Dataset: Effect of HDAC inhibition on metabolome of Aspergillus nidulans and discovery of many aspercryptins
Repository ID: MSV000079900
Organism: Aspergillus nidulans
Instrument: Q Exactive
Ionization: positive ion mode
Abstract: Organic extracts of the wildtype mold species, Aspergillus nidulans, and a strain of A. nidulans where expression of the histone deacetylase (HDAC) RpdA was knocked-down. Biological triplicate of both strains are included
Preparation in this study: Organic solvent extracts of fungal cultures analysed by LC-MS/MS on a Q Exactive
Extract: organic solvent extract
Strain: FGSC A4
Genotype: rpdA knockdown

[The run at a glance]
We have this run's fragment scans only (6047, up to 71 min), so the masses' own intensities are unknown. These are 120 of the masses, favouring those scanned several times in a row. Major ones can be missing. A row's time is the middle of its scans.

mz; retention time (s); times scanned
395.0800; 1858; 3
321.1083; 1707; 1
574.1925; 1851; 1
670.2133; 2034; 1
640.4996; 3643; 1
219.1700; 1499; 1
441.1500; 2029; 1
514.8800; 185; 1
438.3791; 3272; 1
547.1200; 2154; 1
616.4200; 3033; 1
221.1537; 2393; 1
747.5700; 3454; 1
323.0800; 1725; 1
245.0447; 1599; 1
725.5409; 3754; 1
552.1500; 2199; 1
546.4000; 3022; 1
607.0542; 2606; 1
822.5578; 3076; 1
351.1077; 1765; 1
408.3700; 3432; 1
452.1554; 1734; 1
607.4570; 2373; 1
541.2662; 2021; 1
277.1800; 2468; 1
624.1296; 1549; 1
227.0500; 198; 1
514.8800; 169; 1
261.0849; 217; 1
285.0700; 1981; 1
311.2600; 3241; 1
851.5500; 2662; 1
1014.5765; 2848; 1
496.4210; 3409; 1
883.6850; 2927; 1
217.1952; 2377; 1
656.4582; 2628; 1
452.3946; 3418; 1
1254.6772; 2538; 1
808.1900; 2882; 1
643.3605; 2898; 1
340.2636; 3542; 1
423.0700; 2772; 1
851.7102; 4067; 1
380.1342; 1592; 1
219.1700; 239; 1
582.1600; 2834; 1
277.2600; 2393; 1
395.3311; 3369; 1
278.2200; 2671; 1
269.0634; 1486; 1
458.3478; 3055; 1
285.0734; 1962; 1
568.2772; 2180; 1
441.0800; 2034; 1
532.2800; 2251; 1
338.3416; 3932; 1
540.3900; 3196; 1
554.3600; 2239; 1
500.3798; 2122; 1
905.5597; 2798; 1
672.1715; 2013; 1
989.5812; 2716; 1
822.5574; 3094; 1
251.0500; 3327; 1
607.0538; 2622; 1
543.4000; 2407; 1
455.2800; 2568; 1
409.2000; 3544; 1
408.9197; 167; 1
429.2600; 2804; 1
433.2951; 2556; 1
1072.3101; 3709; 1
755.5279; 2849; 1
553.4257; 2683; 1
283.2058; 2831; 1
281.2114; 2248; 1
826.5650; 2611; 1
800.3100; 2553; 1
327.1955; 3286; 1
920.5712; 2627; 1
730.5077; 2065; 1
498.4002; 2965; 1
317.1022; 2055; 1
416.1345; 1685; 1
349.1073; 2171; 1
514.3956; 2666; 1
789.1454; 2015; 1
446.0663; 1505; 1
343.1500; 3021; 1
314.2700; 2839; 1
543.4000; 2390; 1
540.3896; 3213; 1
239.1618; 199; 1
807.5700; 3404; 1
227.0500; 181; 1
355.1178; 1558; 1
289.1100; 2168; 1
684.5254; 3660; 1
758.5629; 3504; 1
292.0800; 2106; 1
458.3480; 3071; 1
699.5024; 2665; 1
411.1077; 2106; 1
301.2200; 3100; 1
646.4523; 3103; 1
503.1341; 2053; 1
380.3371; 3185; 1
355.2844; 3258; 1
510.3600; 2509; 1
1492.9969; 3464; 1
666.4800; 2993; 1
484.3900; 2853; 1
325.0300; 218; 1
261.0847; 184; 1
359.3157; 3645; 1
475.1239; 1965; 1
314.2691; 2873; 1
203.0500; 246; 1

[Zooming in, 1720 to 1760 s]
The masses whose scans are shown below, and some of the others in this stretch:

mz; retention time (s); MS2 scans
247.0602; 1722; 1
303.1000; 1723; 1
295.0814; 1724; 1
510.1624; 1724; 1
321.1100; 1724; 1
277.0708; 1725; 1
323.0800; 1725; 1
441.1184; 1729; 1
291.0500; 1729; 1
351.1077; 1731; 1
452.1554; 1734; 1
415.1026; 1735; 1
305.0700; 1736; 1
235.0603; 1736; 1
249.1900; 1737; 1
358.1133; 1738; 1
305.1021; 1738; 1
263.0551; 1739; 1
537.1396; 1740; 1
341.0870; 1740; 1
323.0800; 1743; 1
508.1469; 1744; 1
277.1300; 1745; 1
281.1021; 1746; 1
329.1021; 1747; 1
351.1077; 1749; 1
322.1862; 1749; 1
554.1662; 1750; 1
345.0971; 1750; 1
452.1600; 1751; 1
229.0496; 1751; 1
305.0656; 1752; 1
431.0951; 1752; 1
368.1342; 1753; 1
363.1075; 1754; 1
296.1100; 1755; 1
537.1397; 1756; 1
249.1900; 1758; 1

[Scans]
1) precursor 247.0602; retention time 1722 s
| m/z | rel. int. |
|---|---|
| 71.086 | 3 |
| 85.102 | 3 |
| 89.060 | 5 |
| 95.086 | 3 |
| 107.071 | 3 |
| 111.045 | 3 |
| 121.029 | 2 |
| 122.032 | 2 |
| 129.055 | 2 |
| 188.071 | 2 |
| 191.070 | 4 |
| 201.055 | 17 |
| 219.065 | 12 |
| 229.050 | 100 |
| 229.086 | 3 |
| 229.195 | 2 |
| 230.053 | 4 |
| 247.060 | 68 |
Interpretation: The ion is C13H11O5+.
Peaks:
247.060 C13H11O5+ precursor
229.050 C13H9O4+ (loss of H2O)
219.065 C12H11O4+ (loss of CO)
201.055 C12H9O3+ (loss of CH2O2)
191.070 C11H11O3+ (loss of C2O2)

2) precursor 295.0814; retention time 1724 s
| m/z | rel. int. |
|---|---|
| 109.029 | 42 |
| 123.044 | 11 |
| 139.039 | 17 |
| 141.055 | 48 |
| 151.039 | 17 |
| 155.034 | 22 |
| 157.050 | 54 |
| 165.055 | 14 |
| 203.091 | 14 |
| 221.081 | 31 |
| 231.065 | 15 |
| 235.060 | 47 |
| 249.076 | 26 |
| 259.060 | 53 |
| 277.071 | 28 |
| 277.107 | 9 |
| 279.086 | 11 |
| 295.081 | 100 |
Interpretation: The ion is C14H15O7+.
Peaks:
295.081 C14H15O7+ precursor
277.071 C14H13O6+ (loss of H2O)
259.060 C14H11O5+ (loss of 2 H2O)
249.076 C13H13O5+ (loss of CH2O2)
235.060 C12H11O5+ (loss of C2H4O2)
231.065 C13H11O4+ (loss of CH2O2 + H2O)
221.081 C12H13O4+ (loss of C2H2O3)
165.055 C9H9O3+
157.050 C7H9O4+
155.034 C7H7O4+
151.039 C8H7O3+
141.055 C7H9O3+
139.039 C7H7O3+
123.044 C7H7O2+
109.029 C6H5O2+

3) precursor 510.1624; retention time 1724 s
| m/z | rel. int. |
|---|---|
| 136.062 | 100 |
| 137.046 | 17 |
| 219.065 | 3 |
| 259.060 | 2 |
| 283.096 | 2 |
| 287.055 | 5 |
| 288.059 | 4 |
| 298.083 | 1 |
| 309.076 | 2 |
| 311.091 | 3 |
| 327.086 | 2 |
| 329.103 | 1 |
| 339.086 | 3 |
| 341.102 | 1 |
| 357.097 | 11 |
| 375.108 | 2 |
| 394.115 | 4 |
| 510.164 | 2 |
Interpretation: Small ions: 137.046 C5H5N4O+, 136.062 C5H6N5+. Candidate ion formulas, none certain: C24H24N5O8+, score 0.14.

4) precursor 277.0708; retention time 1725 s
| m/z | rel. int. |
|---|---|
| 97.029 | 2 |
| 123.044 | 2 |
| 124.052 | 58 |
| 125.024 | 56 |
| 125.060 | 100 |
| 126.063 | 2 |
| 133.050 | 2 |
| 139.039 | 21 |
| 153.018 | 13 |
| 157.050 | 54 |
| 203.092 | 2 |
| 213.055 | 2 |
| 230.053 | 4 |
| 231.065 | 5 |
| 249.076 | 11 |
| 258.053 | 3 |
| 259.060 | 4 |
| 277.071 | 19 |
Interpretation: Best ion formula, uncertain: C14H13O6+.
Peaks:
277.071 C14H13O6+ precursor
249.076 C13H13O5+ (loss of CO)
231.065 C13H11O4+ (loss of CH2O2)
157.050 C7H9O4+
153.018 C7H5O4+
139.039 C7H7O3+
125.060 C7H9O2+
125.024 C6H5O3+
124.052 C7H8O2+•

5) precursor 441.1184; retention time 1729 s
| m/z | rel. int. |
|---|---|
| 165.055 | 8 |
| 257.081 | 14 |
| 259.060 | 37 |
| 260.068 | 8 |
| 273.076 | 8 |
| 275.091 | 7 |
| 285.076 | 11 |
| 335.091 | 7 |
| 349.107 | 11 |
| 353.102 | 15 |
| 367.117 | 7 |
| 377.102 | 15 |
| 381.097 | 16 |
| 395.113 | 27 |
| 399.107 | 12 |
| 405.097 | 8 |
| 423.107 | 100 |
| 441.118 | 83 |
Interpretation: C23H21O9+; most likely C23H20O9 as [M+H]+. No structure assigned.
Peaks:
441.118 C23H21O9+ precursor
423.107 C23H19O8+ (loss of H2O)
399.107 C21H19O8+ (loss of C2H2O)
395.113 C22H19O7+ (loss of CH2O2)
381.097 C21H17O7+ (loss of C2H4O2)
377.102 C22H17O6+ (loss of CH2O2 + H2O)
367.117 C21H19O6+ (loss of C2H2O3)
349.107 C21H17O5+ (loss of C2H4O4)
285.076 C16H13O5+
275.091 C15H15O5+
273.076 C15H13O5+
259.060 C14H11O5+
257.081 C15H13O4+
165.055 C9H9O3+

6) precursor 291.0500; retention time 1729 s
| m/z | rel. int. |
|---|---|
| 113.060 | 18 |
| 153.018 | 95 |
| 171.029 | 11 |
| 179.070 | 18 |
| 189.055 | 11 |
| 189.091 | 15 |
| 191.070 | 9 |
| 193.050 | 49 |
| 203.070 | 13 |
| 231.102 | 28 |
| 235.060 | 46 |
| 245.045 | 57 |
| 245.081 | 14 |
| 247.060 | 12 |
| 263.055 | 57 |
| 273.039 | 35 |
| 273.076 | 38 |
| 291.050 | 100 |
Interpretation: C14H11O7+; most likely C14H10O7 as [M+H]+. No structure assigned.
Peaks:
291.050 C14H11O7+ precursor
273.039 C14H9O6+ (loss of H2O)
263.055 C13H11O6+ (loss of CO)
247.060 C13H11O5+ (loss of CO2)
245.045 C13H9O5+ (loss of CH2O2)
235.060 C12H11O5+ (loss of C2O2)
203.070 C12H11O3+ (loss of C2O4)
193.050 C10H9O4+ (loss of C4H2O3)
191.070 C11H11O3+ (loss of C3O4)
189.055 C11H9O3+
171.029 C7H7O5+
153.018 C7H5O4+

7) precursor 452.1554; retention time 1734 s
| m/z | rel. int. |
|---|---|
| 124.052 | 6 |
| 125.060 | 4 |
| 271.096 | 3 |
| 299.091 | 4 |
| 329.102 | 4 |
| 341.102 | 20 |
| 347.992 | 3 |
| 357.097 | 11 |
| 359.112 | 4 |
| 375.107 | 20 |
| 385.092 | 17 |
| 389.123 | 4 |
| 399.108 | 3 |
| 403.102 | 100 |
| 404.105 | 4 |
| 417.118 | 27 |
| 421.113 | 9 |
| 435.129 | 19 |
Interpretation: C21H26NO10+; most likely C21H22O10 as [M+NH4]+. No structure assigned.
Peaks:
435.129 C21H23O10+ (loss of NH3)
421.113 C20H21O10+ (loss of CH5N)
417.118 C21H21O9+ (loss of H2O + NH3)
403.102 C20H19O9+

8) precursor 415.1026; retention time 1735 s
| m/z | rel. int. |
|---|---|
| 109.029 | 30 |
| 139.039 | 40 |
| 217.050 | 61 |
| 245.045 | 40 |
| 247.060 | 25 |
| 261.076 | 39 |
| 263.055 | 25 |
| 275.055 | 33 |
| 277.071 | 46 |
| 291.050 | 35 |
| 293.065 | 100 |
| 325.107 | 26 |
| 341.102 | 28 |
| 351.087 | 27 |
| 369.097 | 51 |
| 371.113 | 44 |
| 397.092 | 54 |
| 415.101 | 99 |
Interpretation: Precursor loses CO2 to 371.113, CH2O2 + H2O to 351.087, C2H2O3 to 341.102. Small ions: 139.039 C7H7O3+, 109.029 C6H5O2+.

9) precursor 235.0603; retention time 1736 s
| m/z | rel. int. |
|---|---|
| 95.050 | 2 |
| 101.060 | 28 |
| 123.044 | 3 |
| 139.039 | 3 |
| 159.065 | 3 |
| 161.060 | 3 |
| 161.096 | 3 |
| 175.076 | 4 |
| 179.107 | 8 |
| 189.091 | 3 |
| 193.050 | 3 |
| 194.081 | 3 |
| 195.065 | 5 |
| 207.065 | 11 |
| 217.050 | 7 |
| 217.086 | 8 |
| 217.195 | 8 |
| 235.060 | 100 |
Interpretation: The ion is C12H11O5+.

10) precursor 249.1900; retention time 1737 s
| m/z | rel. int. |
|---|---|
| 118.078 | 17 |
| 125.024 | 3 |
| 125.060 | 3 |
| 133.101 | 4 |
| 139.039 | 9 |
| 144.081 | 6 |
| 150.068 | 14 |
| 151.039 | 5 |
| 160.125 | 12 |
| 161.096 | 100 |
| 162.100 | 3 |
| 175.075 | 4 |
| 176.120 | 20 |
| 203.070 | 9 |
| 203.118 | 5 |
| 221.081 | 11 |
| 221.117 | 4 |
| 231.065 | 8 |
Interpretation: Unknown.

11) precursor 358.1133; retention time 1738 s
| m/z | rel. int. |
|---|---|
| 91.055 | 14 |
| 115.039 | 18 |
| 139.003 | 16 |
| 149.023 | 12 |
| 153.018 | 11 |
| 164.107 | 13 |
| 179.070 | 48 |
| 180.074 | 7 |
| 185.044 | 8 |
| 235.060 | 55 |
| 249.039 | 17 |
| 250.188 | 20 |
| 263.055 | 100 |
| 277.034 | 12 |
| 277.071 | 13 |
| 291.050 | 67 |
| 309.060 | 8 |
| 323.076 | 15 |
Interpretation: C15H20NO9+; most likely C15H16O9 as [M+NH4]+. No structure assigned.
Peaks:
309.060 C14H13O8+
277.071 C14H13O6+
277.034 C13H9O7+
263.055 C13H11O6+
249.039 C12H9O6+
235.060 C12H11O5+
185.044 C8H9O5+
179.070 C10H11O3+
164.107 C10H14NO+
153.018 C7H5O4+
149.023 C8H5O3+
115.039 C5H7O3+
91.055 C7H7+

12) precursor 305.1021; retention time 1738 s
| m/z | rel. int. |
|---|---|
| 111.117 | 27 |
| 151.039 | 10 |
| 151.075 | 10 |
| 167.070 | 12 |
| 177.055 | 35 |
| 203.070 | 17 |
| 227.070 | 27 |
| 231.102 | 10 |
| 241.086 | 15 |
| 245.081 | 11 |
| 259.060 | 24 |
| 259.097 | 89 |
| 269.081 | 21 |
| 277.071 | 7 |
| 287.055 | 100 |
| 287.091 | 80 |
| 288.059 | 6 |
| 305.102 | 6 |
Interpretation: C16H17O6+; most likely C16H16O6 as [M+H]+. No structure assigned.
Peaks:
305.102 C16H17O6+ precursor
277.071 C14H13O6+ (loss of C2H4)
269.081 C16H13O4+ (loss of 2 H2O)
259.097 C15H15O4+ (loss of CH2O2)
259.060 C14H11O5+ (loss of C2H6O)
245.081 C14H13O4+ (loss of C2H4O2)
241.086 C15H13O3+ (loss of CH2O2 + H2O)
231.102 C14H15O3+ (loss of C2H2O3)
227.070 C14H11O3+ (loss of C2H6O3)
203.070 C12H11O3+
177.055 C10H9O3+
167.070 C9H11O3+
151.075 C9H11O2+
151.039 C8H7O3+

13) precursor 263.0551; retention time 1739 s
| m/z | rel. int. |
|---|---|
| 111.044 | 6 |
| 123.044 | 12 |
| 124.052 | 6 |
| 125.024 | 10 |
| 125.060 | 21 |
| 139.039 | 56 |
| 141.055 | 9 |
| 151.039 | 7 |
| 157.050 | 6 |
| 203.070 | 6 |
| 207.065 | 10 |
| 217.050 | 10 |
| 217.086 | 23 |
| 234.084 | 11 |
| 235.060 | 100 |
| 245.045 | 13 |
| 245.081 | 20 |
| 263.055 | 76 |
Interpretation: The ion is C13H11O6+.
Peaks:
263.055 C13H11O6+ precursor
245.045 C13H9O5+ (loss of H2O)
235.060 C12H11O5+ (loss of CO)
217.050 C12H9O4+ (loss of CH2O2)
207.065 C11H11O4+ (loss of C2O2)
151.039 C8H7O3+
139.039 C7H7O3+
125.024 C6H5O3+
123.044 C7H7O2+
111.044 C6H7O2+

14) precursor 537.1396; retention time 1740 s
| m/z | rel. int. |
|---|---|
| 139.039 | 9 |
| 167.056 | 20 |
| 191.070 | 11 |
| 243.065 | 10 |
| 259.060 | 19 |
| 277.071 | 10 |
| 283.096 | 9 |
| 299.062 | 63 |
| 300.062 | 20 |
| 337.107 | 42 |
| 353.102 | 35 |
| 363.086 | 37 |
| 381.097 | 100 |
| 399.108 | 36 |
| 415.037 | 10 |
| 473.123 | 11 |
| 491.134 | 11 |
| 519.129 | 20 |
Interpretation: C28H25O11+; most likely C28H24O11 as [M+H]+. No structure assigned.
Peaks:
519.129 C28H23O10+ (loss of H2O)
491.134 C27H23O9+ (loss of CH2O2)
473.123 C27H21O8+ (loss of CH2O2 + H2O)
399.108 C21H19O8+
381.097 C21H17O7+
363.086 C21H15O6+
353.102 C20H17O6+
337.107 C20H17O5+
299.062 C9H15O11+
277.071 C14H13O6+
259.060 C14H11O5+
243.065 C14H11O4+
191.070 C11H11O3+
167.056 C5H11O6+
139.039 C7H7O3+

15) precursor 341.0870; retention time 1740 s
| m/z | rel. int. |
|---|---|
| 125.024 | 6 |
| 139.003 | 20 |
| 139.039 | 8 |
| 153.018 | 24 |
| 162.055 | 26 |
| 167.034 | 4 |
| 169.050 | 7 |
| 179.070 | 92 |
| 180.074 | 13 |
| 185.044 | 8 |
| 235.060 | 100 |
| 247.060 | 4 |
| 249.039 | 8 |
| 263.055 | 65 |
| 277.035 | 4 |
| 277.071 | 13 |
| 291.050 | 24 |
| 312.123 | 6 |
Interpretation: Appears at about the same time as scan 11, and together they fit one molecule, C15H16O9, as [M+NH4]+ there and [M+H]+ here. That would make the ion C15H17O9+.
Peaks:
291.050 C14H11O7+
277.071 C14H13O6+ (loss of CH2O2 + H2O)
277.035 C13H9O7+
263.055 C13H11O6+ (loss of C2H6O3)
249.039 C12H9O6+ (loss of C3H8O3)
247.060 C13H11O5+ (loss of C2H6O4)
235.060 C12H11O5+
185.044 C8H9O5+
179.070 C10H11O3+
169.050 C8H9O4+
167.034 C8H7O4+
153.018 C7H5O4+
139.039 C7H7O3+
125.024 C6H5O3+

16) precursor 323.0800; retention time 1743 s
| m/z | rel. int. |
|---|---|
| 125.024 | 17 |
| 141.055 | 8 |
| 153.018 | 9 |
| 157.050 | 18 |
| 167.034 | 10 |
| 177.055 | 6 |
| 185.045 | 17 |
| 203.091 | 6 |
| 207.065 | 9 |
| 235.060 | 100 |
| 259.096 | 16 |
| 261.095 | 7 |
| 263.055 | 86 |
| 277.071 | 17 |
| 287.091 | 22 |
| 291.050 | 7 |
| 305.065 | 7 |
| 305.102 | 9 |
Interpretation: Small ions: 141.055 C7H9O3+, 125.024 C6H5O3+.

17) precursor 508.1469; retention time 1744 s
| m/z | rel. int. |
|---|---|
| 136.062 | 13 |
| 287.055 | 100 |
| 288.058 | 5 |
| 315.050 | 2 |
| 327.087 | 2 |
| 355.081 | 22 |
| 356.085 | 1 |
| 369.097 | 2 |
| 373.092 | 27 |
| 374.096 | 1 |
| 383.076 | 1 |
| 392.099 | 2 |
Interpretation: Small ions: 136.062 C5H6N5+. Candidate ion formulas, none certain: C24H22N5O8+, score 0.10.

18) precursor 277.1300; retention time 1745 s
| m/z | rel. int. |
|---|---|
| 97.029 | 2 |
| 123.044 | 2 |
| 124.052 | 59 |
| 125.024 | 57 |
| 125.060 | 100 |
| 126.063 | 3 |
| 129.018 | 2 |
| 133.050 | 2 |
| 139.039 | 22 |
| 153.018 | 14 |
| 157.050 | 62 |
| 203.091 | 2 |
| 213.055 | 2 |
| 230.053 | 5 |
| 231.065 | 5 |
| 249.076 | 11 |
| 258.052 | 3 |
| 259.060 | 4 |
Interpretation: Tentatively Triethyl citrate, CCOC(=O)CC(O)(CC(=O)OCC)C(=O)OCC or a related isomer (C12H20O7, [M+H]+).
Peaks:
157.050 C7H9O4+
139.039 C7H7O3+
125.060 C7H9O2+
125.024 C6H5O3+
124.052 C7H8O2+•
Possible structures for C12H20O7 [M+H]+ (probability):
Triethyl citrate, CCOC(=O)CC(O)(CC(=O)OCC)C(=O)OCC, p=37%
not listed, p=63%

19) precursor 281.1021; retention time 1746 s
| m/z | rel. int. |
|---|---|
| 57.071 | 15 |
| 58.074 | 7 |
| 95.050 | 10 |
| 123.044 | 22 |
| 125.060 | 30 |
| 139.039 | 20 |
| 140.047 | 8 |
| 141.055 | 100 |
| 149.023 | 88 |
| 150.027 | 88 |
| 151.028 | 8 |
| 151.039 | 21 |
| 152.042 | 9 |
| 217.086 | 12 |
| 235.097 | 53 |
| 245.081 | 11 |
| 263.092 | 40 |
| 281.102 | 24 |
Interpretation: Best ion formula, uncertain: C14H17O6+.
Peaks:
281.102 C14H17O6+ precursor
263.092 C14H15O5+ (loss of H2O)
245.081 C14H13O4+ (loss of 2 H2O)
235.097 C13H15O4+ (loss of CH2O2)
217.086 C13H13O3+ (loss of CH2O2 + H2O)
151.039 C8H7O3+
149.023 C8H5O3+
141.055 C7H9O3+
139.039 C7H7O3+
125.060 C7H9O2+
123.044 C7H7O2+
95.050 C6H7O+
57.071 C4H9+

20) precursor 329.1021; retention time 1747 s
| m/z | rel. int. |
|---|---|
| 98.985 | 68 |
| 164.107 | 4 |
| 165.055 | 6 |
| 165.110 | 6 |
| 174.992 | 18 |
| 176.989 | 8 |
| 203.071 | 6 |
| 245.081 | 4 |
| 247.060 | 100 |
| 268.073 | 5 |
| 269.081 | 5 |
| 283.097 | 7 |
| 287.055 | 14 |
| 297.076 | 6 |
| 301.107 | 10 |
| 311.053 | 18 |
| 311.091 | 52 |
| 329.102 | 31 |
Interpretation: C18H17O6+; most likely C18H16O6 as [M+H]+. No structure assigned.
Peaks:
329.102 C18H17O6+ precursor
311.091 C18H15O5+ (loss of H2O)
301.107 C17H17O5+ (loss of CO)
297.076 C17H13O5+ (loss of CH4O)
287.055 C15H11O6+ (loss of C3H6)
283.097 C17H15O4+ (loss of CH2O2)
269.081 C16H13O4+ (loss of C2H4O2)
247.060 C13H11O5+ (loss of C5H6O)
245.081 C14H13O4+ (loss of C4H4O2)
203.071 C12H11O3+
165.055 C9H9O3+

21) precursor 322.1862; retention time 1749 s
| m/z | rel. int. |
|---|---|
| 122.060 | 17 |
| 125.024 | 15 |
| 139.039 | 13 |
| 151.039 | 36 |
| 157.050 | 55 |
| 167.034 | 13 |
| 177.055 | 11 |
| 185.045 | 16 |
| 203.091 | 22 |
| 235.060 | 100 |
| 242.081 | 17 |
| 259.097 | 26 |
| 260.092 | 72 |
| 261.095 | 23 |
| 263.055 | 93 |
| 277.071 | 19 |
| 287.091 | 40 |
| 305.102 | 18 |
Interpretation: C14H28NO7+; most likely C14H24O7 as [M+NH4]+. No structure assigned. Much of the strong signal is not assigned to this ion.

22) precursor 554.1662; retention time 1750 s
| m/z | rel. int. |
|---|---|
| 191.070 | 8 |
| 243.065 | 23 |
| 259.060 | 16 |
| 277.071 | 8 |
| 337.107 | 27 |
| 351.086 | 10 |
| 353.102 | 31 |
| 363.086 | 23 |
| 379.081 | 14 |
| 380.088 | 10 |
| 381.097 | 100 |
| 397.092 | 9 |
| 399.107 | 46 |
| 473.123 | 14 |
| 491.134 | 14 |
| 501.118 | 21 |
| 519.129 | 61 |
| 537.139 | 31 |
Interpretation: C28H28NO11+; most likely C28H24O11 as [M+NH4]+. No structure assigned.
Peaks:
537.139 C28H25O11+ (loss of NH3)
519.129 C28H23O10+ (loss of H2O + NH3)
501.118 C28H21O9+ (loss of 2 H2O + NH3)
491.134 C27H23O9+ (loss of CH5NO2)
473.123 C27H21O8+
399.107 C21H19O8+
397.092 C21H17O8+
381.097 C21H17O7+
277.071 C14H13O6+
243.065 C14H11O4+
191.070 C11H11O3+

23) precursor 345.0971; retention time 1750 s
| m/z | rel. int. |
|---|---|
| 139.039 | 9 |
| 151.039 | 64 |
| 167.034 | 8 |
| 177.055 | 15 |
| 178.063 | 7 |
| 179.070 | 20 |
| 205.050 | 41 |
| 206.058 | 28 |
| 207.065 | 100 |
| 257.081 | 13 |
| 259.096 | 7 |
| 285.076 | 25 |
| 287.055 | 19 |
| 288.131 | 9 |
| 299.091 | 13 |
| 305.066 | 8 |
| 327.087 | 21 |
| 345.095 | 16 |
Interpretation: The ion is C18H17O7+.
Peaks:
345.095 C18H17O7+ precursor
327.087 C18H15O6+ (loss of H2O)
305.066 C15H13O7+ (loss of C3H4)
299.091 C17H15O5+ (loss of CH2O2)
287.055 C15H11O6+ (loss of C3H6O)
285.076 C16H13O5+ (loss of C2H4O2)
259.096 C15H15O4+ (loss of C3H2O3)
257.081 C15H13O4+ (loss of C3H4O3)
207.065 C11H11O4+
206.058 C11H10O4+•
205.050 C11H9O4+
179.070 C10H11O3+
177.055 C10H9O3+
167.034 C8H7O4+
151.039 C8H7O3+
139.039 C7H7O3+

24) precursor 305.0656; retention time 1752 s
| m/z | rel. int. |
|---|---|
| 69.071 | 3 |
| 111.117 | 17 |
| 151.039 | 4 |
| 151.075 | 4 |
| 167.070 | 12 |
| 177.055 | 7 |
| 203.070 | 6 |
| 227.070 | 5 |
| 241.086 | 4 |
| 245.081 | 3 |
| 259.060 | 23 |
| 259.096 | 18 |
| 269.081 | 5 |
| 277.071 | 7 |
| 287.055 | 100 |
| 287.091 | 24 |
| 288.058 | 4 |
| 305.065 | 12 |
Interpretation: C15H13O7+; most likely C15H12O7 as [M+H]+. No structure assigned.

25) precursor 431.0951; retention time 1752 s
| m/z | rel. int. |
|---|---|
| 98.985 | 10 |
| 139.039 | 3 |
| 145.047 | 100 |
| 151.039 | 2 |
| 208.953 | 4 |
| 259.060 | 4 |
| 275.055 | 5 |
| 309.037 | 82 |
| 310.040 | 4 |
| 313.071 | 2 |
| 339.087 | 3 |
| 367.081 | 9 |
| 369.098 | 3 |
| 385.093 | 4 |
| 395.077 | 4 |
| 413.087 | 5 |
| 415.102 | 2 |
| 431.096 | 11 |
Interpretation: The ion is C19H20NaO10+. Another ion of the same compound would help confirm this.
Peaks:
431.096 C19H20NaO10+ precursor
413.087 C19H18NaO9+ (loss of H2O)
367.081 C18H16NaO7+ (loss of CH2O2 + H2O)
309.037 C15H10NaO6+
275.055 C14H11O6+
145.047 C4H10NaO4+

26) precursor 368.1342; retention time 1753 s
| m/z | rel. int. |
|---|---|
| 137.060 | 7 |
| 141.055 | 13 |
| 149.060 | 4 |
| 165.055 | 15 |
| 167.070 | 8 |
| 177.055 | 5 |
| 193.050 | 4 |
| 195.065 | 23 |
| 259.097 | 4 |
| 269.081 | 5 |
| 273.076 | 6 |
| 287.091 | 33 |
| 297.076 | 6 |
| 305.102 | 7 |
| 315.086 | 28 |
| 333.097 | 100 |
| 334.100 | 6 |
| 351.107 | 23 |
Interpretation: C17H22NO8+; most likely C17H18O8 as [M+NH4]+. No structure assigned.

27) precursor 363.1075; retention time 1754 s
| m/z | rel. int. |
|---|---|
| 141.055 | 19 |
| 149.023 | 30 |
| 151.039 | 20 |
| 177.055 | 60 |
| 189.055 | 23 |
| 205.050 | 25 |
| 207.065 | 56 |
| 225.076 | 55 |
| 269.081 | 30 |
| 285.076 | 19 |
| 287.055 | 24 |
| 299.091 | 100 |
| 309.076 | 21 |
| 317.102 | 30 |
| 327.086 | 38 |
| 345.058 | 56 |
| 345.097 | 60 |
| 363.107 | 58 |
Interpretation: C18H19O8+; most likely C18H18O8 as [M+H]+. No structure assigned.
Peaks:
363.107 C18H19O8+ precursor
327.086 C18H15O6+ (loss of 2 H2O)
317.102 C17H17O6+ (loss of CH2O2)
309.076 C18H13O5+ (loss of 3 H2O)
299.091 C17H15O5+ (loss of CH2O2 + H2O)
285.076 C16H13O5+ (loss of C2H6O3)
269.081 C16H13O4+ (loss of C2H6O4)
225.076 C11H13O5+
207.065 C11H11O4+
205.050 C11H9O4+
189.055 C11H9O3+
177.055 C10H9O3+
151.039 C8H7O3+
149.023 C8H5O3+
141.055 C7H9O3+

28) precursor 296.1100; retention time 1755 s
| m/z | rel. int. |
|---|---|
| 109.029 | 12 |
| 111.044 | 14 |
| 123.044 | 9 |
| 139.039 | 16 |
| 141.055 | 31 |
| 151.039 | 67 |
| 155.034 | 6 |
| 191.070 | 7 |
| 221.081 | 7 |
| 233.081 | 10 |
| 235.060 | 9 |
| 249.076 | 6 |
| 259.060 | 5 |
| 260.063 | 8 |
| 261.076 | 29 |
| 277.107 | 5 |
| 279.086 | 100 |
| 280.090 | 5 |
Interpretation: Small ions: 139.039 C7H7O3+, 123.044 C7H7O2+, 111.044 C6H7O2+, 109.029 C6H5O2+.

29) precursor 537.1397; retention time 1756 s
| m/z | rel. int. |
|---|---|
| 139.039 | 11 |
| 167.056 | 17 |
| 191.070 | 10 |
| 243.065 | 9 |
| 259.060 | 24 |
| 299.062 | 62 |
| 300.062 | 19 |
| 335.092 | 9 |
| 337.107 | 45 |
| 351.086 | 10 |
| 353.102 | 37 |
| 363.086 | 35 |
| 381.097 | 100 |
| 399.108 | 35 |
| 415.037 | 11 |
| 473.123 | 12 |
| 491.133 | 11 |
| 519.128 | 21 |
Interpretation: C28H25O11+; most likely C28H24O11 as [M+H]+. No structure assigned.
Peaks:
519.128 C28H23O10+ (loss of H2O)
399.108 C21H19O8+
381.097 C21H17O7+
353.102 C20H17O6+
337.107 C20H17O5+
335.092 C20H15O5+
299.062 C9H15O11+
259.060 C14H11O5+
243.065 C14H11O4+
191.070 C11H11O3+
167.056 C5H11O6+
139.039 C7H7O3+

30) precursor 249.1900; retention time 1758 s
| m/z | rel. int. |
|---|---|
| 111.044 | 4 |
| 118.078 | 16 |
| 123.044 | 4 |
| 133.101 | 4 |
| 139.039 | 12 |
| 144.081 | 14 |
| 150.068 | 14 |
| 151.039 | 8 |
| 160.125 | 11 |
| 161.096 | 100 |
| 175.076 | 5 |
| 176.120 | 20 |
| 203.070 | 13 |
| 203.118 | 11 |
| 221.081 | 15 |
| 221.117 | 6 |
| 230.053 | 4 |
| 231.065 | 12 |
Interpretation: Not annotated.

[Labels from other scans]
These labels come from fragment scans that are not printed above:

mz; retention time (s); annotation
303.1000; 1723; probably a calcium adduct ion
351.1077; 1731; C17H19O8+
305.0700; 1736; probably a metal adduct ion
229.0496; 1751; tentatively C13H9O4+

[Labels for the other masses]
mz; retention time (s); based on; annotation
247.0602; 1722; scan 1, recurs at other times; C13H11O5+ (perhaps background, or a peak's tail)
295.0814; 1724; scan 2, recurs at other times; C14H15O7+ (perhaps background, or a peak's tail)
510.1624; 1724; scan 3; unassigned
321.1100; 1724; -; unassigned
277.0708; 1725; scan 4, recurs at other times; tentatively C14H13O6+ (perhaps background, or a peak's tail)
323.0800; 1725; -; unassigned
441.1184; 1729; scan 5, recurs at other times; probably C23H20O9 [M+H]+ (perhaps background, or a peak's tail)
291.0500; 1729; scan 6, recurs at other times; probably C14H10O7 [M+H]+ (perhaps background, or a peak's tail)
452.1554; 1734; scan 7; probably C21H22O10 [M+NH4]+
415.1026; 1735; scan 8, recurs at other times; unassigned (perhaps background, or a peak's tail)
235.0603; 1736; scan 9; probably C12H11O5+
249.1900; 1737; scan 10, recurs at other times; unassigned (perhaps background, or a peak's tail)
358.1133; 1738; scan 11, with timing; probably [M+NH4]+ of the molecule that gives 341.0870 (C15H16O9)
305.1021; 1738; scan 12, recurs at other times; probably C16H16O6 [M+H]+ (perhaps background, or a peak's tail)
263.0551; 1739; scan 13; C13H11O6+
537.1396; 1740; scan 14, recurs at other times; probably C28H24O11 [M+H]+ (perhaps background, or a peak's tail)
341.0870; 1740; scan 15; probably C15H16O9 [M+H]+
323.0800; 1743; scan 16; unassigned
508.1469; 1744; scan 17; unassigned
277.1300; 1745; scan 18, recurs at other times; tentatively Triethyl citrate or an isomer, C12H20O7 [M+H]+, usually a lab contaminant (perhaps background, or a peak's tail)
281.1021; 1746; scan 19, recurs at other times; tentatively C14H17O6+ (perhaps background, or a peak's tail)
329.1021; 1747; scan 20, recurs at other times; probably C18H16O6 [M+H]+ (perhaps background, or a peak's tail)
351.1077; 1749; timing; probably [M+H]+ of the molecule that gives 368.1342 (C17H18O8)
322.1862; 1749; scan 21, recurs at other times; probably C14H24O7 [M+NH4]+ (the spectrum may be mixed) (perhaps background, or a peak's tail)
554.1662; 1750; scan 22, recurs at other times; probably C28H24O11 [M+NH4]+ (perhaps background, or a peak's tail)
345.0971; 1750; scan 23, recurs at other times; C18H17O7+ (perhaps background, or a peak's tail)
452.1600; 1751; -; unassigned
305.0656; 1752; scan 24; probably C15H12O7 [M+H]+
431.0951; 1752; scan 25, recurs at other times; probably C19H20NaO10+ (perhaps background, or a peak's tail)
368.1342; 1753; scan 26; probably C17H18O8 [M+NH4]+
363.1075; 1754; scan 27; probably C18H18O8 [M+H]+
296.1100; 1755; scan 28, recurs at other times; unassigned (perhaps background, or a peak's tail)
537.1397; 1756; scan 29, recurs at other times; probably C28H24O11 [M+H]+ (perhaps background, or a peak's tail)
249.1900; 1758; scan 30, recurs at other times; unassigned (perhaps background, or a peak's tail)

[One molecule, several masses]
- At 1740 s, 2 masses probably come from one molecule, C15H16O9: 341.0870 [M+H]+ and 358.1133 [M+NH4]+.
- At 1753 s, 2 masses probably come from one molecule, C17H18O8: 368.1342 [M+NH4]+ and 351.1077 [M+H]+.